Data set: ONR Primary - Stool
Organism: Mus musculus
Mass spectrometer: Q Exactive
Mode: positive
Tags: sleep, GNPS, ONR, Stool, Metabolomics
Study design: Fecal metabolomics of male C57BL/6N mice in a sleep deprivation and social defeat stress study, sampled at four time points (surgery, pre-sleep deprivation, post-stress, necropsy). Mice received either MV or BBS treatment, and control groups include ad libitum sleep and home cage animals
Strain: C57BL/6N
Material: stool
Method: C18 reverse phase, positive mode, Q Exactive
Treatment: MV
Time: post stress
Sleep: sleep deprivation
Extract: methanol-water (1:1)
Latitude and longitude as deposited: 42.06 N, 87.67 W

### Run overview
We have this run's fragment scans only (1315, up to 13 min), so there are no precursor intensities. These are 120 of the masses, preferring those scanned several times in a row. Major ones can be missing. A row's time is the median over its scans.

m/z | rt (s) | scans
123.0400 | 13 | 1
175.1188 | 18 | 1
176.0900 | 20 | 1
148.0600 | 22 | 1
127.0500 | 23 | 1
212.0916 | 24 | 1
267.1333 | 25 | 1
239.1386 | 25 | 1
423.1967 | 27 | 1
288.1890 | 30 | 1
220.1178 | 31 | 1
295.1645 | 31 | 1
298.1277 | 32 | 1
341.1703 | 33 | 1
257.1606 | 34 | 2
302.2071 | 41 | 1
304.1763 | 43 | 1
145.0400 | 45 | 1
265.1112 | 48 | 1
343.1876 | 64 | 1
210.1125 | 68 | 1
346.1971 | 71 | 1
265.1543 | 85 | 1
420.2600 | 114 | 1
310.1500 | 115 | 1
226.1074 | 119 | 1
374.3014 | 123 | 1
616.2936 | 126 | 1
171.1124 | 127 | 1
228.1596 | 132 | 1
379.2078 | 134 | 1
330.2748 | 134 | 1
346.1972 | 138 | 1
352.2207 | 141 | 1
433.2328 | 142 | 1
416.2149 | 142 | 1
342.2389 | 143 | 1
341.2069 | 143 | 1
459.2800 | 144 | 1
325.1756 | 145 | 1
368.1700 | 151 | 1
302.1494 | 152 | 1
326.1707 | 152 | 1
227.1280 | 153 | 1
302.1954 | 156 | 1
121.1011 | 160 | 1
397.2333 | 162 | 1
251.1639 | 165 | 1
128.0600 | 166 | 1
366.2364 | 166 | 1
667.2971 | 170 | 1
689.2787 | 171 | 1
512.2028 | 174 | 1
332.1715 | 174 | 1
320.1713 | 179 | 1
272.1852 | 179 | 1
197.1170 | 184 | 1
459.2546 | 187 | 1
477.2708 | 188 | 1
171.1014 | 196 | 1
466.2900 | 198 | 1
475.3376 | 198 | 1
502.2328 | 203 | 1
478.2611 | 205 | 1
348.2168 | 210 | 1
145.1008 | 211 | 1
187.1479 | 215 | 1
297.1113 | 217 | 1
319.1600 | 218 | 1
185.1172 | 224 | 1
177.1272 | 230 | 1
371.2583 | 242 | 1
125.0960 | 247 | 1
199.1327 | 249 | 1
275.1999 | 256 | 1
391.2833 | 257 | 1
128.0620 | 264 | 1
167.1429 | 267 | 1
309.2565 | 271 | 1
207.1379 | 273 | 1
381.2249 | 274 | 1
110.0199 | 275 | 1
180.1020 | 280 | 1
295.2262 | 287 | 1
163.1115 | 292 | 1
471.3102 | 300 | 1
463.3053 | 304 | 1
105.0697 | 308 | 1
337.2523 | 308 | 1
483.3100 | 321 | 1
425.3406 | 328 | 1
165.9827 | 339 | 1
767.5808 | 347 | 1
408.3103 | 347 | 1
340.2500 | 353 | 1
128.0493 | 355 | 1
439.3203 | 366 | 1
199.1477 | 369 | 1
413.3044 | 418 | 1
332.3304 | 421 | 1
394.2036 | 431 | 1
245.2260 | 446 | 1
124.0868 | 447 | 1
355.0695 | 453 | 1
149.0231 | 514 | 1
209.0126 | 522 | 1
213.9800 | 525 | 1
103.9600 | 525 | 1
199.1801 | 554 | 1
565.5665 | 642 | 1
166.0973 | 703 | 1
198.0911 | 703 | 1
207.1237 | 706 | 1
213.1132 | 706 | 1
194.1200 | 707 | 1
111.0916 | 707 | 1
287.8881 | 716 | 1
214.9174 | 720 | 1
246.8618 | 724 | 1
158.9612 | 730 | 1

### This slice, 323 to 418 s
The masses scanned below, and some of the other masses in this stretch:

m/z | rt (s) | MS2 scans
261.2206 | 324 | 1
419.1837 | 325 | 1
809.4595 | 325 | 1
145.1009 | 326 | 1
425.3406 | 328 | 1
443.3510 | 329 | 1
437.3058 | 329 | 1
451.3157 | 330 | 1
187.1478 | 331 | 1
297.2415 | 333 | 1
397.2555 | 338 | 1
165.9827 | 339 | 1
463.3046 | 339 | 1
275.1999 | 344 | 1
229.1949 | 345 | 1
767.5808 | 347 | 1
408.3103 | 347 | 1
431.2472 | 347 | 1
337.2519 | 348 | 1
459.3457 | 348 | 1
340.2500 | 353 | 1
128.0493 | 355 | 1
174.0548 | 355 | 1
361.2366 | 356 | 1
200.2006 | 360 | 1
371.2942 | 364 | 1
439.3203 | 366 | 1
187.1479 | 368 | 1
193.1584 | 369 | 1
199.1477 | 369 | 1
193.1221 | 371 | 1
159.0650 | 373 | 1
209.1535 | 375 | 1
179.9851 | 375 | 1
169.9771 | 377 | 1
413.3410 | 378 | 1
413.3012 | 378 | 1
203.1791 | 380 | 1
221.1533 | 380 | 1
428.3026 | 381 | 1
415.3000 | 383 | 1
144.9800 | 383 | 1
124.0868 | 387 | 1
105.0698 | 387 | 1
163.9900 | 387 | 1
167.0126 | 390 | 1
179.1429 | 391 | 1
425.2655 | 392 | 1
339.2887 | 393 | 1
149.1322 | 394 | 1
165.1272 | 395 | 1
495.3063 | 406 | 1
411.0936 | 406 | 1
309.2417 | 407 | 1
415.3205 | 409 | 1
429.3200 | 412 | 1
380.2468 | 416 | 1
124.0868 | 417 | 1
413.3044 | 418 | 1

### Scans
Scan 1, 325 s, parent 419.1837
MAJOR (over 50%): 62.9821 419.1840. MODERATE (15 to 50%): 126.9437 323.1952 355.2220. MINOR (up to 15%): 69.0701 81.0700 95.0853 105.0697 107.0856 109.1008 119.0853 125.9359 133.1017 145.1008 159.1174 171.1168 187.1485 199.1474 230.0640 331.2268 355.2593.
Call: Low-mass fragments fit 159.1174 C12H15+, 119.0853 C9H11+, 107.0856 C8H11+. No confident formula. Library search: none.

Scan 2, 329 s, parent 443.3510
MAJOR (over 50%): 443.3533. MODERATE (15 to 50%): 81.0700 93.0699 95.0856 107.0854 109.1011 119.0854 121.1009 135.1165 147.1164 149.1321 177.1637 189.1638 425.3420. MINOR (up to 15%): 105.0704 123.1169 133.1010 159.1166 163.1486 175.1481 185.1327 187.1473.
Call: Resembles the [M+H-2H2O]+ spectrum of Obeticholic acid (CCC1C(O)C2C3CCC(C(C)CCC(=O)O)C3(C)CCC2C2(C)CCC(O)CC12, m/z 385.3101); the precursor differs by +C3H6O. That gives C29H47O3+. Treat the relationship as a lead only.
Peak formulas, by exact mass:
  m/z 81.0700 C6H9+
  m/z 93.0699 C7H9+
  m/z 95.0856 C7H11+
  m/z 105.0704 C8H9+
  m/z 107.0854 C8H11+
  m/z 109.1011 C8H13+
  m/z 119.0854 C9H11+
  m/z 121.1009 C9H13+
  m/z 123.1169 C9H15+
  m/z 133.1010 C10H13+
  m/z 135.1165 C10H15+
  m/z 147.1164 C11H15+
  m/z 149.1321 C11H17+
  m/z 159.1166 C12H15+
  m/z 163.1486 C12H19+
  m/z 175.1481 C13H19+
  m/z 177.1637 C13H21+
  m/z 185.1327 C14H17+
  m/z 187.1473 C14H19+
  m/z 189.1638 C14H21+
  m/z 443.3533 precursor

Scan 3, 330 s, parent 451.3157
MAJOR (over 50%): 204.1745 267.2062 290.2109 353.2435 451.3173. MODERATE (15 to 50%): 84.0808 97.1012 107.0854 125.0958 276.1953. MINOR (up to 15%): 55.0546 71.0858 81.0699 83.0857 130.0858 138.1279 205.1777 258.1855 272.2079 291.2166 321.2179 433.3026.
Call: Ion C25H43N2O5+, likely [M+H]+ of C25H42N2O5; structure open. (p = 0.73).
Peak formulas, by exact mass:
  m/z 55.0546 C4H7+
  m/z 71.0858 C5H11+
  m/z 83.0857 C6H11+
  m/z 84.0808 C5H10N+
  m/z 97.1012 C7H13+
  m/z 107.0854 C8H11+
  m/z 125.0958 C8H13O+
  m/z 130.0858 C6H12NO2+
  m/z 138.1279 C9H16N+
  m/z 204.1745 C14H22N+
  m/z 258.1855 C17H24NO+
  m/z 267.2062 C15H27N2O2+
  m/z 276.1953 C17H26NO2+
  m/z 290.2109 C18H28NO2+
  m/z 321.2179 C18H29N2O3+
  m/z 353.2435 C19H33N2O4+ loss of C6H10O
  m/z 451.3173 precursor

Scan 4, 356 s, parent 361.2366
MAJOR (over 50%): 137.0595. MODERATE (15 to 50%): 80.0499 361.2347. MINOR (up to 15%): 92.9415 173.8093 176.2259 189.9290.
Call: The ion is C22H33O4+. (p = 0.91).
Peak formulas, by exact mass:
  m/z 137.0595 C8H9O2+
  m/z 361.2347 precursor

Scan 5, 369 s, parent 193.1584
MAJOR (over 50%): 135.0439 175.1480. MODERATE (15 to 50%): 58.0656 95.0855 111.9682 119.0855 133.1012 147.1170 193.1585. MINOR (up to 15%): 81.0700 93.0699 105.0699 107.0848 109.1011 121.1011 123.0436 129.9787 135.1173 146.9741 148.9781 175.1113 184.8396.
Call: Ion C13H21O+, likely [M+H]+ of C13H20O; structure open. (p = 0.73).
Peak formulas, by exact mass:
  m/z 81.0700 C6H9+
  m/z 93.0699 C7H9+
  m/z 95.0855 C7H11+ loss of C6H10O
  m/z 105.0699 C8H9+ loss of C5H12O
  m/z 107.0848 C8H11+ loss of C5H10O
  m/z 109.1011 C8H13+ loss of C5H8O
  m/z 119.0855 C9H11+ loss of C4H10O
  m/z 121.1011 C9H13+ loss of C4H8O
  m/z 133.1012 C10H13+ loss of C3H8O
  m/z 135.1173 C10H15+ loss of C3H6O
  m/z 147.1170 C11H15+ loss of C2H6O
  m/z 175.1480 C13H19+ loss of H2O
  m/z 193.1585 precursor
Candidates for C13H20O [M+H]+, with the chance of each:
  Ionone, CC(=O)C=CC1C(C)=CCCC1(C)C: 0.18
  not listed: 0.82

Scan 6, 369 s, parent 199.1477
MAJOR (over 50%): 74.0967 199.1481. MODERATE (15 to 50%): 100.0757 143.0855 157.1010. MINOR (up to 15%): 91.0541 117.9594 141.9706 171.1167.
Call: Best ion formula, uncertain: C15H19+.

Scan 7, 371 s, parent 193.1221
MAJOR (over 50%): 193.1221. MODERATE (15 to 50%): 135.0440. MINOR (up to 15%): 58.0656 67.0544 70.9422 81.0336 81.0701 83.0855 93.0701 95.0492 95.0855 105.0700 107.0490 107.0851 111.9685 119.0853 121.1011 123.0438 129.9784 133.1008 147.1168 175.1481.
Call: Ion C12H17O2+, likely [M+H]+ of C12H16O2; structure open. (p = 0.85).
Peak formulas, by exact mass:
  m/z 67.0544 C5H7+
  m/z 81.0336 C5H5O+
  m/z 81.0701 C6H9+
  m/z 83.0855 C6H11+
  m/z 93.0701 C7H9+
  m/z 95.0492 C6H7O+ loss of C6H10O
  m/z 95.0855 C7H11+ loss of C5H6O2
  m/z 105.0700 C8H9+ loss of C4H8O2
  m/z 107.0490 C7H7O+ loss of C5H10O
  m/z 107.0851 C8H11+ loss of C4H6O2
  m/z 119.0853 C9H11+ loss of C3H6O2
  m/z 121.1011 C9H13+ loss of C3H4O2
  m/z 123.0438 C7H7O2+ loss of C5H10
  m/z 133.1008 C10H13+ loss of C2H4O2
  m/z 135.0440 C8H7O2+ loss of C4H10
  m/z 147.1168 C11H15+ loss of CH2O2
  m/z 193.1221 precursor

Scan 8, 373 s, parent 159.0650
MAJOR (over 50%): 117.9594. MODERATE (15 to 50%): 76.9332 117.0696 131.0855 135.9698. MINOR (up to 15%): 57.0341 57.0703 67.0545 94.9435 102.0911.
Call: Reads as inorganic or metal-containing ion. This scan alone may not settle the call. (p = 0.78)

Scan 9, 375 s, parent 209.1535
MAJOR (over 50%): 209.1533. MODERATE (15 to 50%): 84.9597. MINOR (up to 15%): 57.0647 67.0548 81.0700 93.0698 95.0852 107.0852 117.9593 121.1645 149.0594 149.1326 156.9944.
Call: The ion is C13H21O2+.

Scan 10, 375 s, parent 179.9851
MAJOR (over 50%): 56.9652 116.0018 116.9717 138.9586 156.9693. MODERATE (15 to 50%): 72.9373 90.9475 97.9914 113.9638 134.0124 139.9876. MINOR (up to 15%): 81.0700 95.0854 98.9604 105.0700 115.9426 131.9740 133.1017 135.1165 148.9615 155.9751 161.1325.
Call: Reads as inorganic or metal-containing ion. (p = 0.80)

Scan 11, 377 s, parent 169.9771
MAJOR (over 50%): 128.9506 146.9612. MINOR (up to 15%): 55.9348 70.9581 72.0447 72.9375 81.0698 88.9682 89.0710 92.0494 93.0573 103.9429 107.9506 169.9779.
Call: Reads as inorganic or metal-containing ion. (p = 0.80)

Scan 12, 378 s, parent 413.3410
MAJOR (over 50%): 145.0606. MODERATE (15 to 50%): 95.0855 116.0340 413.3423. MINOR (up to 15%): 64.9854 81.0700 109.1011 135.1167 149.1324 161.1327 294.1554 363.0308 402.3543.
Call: The ion is C28H45O2+. This scan alone may not settle the call. Much of the strong signal is not assigned to this ion.

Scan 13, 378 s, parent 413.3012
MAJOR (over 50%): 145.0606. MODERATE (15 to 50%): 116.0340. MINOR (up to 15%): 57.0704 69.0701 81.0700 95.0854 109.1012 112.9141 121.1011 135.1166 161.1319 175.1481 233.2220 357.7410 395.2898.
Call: Ion C22H41N2O5+, likely [M+H]+ of C22H40N2O5; structure open. (p = 0.72). Class: Carboxylic acids and derivatives. This scan alone may not settle the call.
Peak formulas, by exact mass:
  m/z 81.0700 C6H9+
  m/z 95.0854 C7H11+
  m/z 109.1012 C8H13+
  m/z 116.0340 C4H6NO3+
  m/z 121.1011 C9H13+
  m/z 145.0606 C5H9N2O3+
  m/z 161.1319 C12H17+
  m/z 175.1481 C13H19+
  m/z 233.2220 C12H29N2O2+
  m/z 395.2898 C22H39N2O4+ loss of H2O

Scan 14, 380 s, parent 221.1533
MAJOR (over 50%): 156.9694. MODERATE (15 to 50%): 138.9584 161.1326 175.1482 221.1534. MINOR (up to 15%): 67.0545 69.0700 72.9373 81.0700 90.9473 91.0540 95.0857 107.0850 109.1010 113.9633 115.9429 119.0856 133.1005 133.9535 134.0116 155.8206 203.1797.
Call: Best ion formula, uncertain: C14H21O2+. Much of the strong signal is not assigned to this ion.

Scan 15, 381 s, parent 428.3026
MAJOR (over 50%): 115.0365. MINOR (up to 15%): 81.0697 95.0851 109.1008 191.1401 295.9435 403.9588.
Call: Low-mass fragments fit 109.1008 C8H13+, 95.0851 C7H11+, 81.0697 C6H9+. No confident formula. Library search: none.

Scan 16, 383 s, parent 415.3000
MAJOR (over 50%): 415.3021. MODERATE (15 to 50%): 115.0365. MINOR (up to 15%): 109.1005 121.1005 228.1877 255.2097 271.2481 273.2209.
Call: Low-mass fragments fit 121.1005 C9H13+, 109.1005 C8H13+. No confident formula. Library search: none.

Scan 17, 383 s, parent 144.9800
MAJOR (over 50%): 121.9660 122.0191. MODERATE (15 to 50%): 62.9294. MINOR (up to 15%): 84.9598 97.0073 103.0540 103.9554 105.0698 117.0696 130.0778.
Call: Reads as inorganic or metal-containing ion. (p = 0.80)

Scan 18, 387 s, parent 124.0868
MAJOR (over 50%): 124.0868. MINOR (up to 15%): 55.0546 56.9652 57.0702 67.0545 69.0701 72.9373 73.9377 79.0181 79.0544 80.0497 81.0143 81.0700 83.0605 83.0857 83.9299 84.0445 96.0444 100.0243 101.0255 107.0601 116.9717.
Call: The ion is C6H10N3+.

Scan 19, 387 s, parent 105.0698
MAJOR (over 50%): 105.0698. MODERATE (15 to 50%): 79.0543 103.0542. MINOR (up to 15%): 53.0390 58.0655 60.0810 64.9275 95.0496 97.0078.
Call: The ion is C8H9+.

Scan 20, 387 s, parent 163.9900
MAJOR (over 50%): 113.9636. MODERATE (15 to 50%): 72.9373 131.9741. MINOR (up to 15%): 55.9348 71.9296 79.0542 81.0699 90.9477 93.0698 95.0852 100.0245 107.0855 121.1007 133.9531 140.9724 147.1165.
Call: Reads as inorganic or metal-containing ion. (p = 0.80)

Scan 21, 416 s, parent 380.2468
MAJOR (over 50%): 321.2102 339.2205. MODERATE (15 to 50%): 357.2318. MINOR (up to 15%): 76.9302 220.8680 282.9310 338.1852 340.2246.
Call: No confident formula. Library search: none.

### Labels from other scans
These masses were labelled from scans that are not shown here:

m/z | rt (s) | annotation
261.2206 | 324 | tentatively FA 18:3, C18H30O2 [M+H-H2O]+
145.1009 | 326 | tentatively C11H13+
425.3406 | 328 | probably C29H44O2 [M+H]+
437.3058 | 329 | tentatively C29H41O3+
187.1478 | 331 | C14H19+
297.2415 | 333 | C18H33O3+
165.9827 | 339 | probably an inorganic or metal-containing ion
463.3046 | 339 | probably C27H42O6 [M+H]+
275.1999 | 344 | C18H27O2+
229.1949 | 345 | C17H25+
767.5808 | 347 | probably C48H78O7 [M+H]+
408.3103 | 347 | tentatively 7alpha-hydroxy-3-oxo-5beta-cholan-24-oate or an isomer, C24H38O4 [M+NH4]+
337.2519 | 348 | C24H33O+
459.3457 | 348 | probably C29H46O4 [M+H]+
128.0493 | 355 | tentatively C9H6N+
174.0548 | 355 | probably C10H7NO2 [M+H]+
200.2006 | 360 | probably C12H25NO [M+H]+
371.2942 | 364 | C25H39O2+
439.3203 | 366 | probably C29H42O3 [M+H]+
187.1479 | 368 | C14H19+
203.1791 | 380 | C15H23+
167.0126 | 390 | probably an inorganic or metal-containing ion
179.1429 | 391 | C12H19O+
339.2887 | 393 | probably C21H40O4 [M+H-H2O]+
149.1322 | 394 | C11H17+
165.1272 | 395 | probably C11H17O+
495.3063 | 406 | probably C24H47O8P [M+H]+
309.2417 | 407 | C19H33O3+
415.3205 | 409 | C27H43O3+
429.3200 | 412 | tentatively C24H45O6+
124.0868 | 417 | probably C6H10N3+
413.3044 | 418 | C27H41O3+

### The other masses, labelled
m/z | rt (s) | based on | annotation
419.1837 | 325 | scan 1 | unlabelled
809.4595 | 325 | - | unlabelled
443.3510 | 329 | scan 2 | C29H47O3+
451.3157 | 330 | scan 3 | probably C25H42N2O5 [M+H]+
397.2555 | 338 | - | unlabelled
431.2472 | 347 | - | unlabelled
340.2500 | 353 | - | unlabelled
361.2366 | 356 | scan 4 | C22H33O4+
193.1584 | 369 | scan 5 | probably C13H20O [M+H]+
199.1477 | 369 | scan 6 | tentatively C15H19+
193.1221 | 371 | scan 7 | probably C12H16O2 [M+H]+
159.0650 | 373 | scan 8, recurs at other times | probably an inorganic or metal-containing ion (perhaps background, or a peak's tail)
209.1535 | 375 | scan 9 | probably C13H21O2+
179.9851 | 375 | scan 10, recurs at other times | probably an inorganic or metal-containing ion (perhaps background, or a peak's tail)
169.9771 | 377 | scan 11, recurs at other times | probably an inorganic or metal-containing ion (perhaps background, or a peak's tail)
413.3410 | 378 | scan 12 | probably C28H45O2+ (the spectrum may be mixed)
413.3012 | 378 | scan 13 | probably C22H40N2O5 [M+H]+
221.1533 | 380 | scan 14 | tentatively C14H21O2+ (the spectrum may be mixed)
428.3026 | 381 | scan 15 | unlabelled
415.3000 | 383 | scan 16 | unlabelled
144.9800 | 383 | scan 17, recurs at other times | probably an inorganic or metal-containing ion (perhaps background, or a peak's tail)
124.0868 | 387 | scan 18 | probably C6H10N3+
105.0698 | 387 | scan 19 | probably C8H9+
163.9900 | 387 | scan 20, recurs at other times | probably an inorganic or metal-containing ion (perhaps background, or a peak's tail)
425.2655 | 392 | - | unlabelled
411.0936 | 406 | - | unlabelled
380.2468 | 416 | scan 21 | unlabelled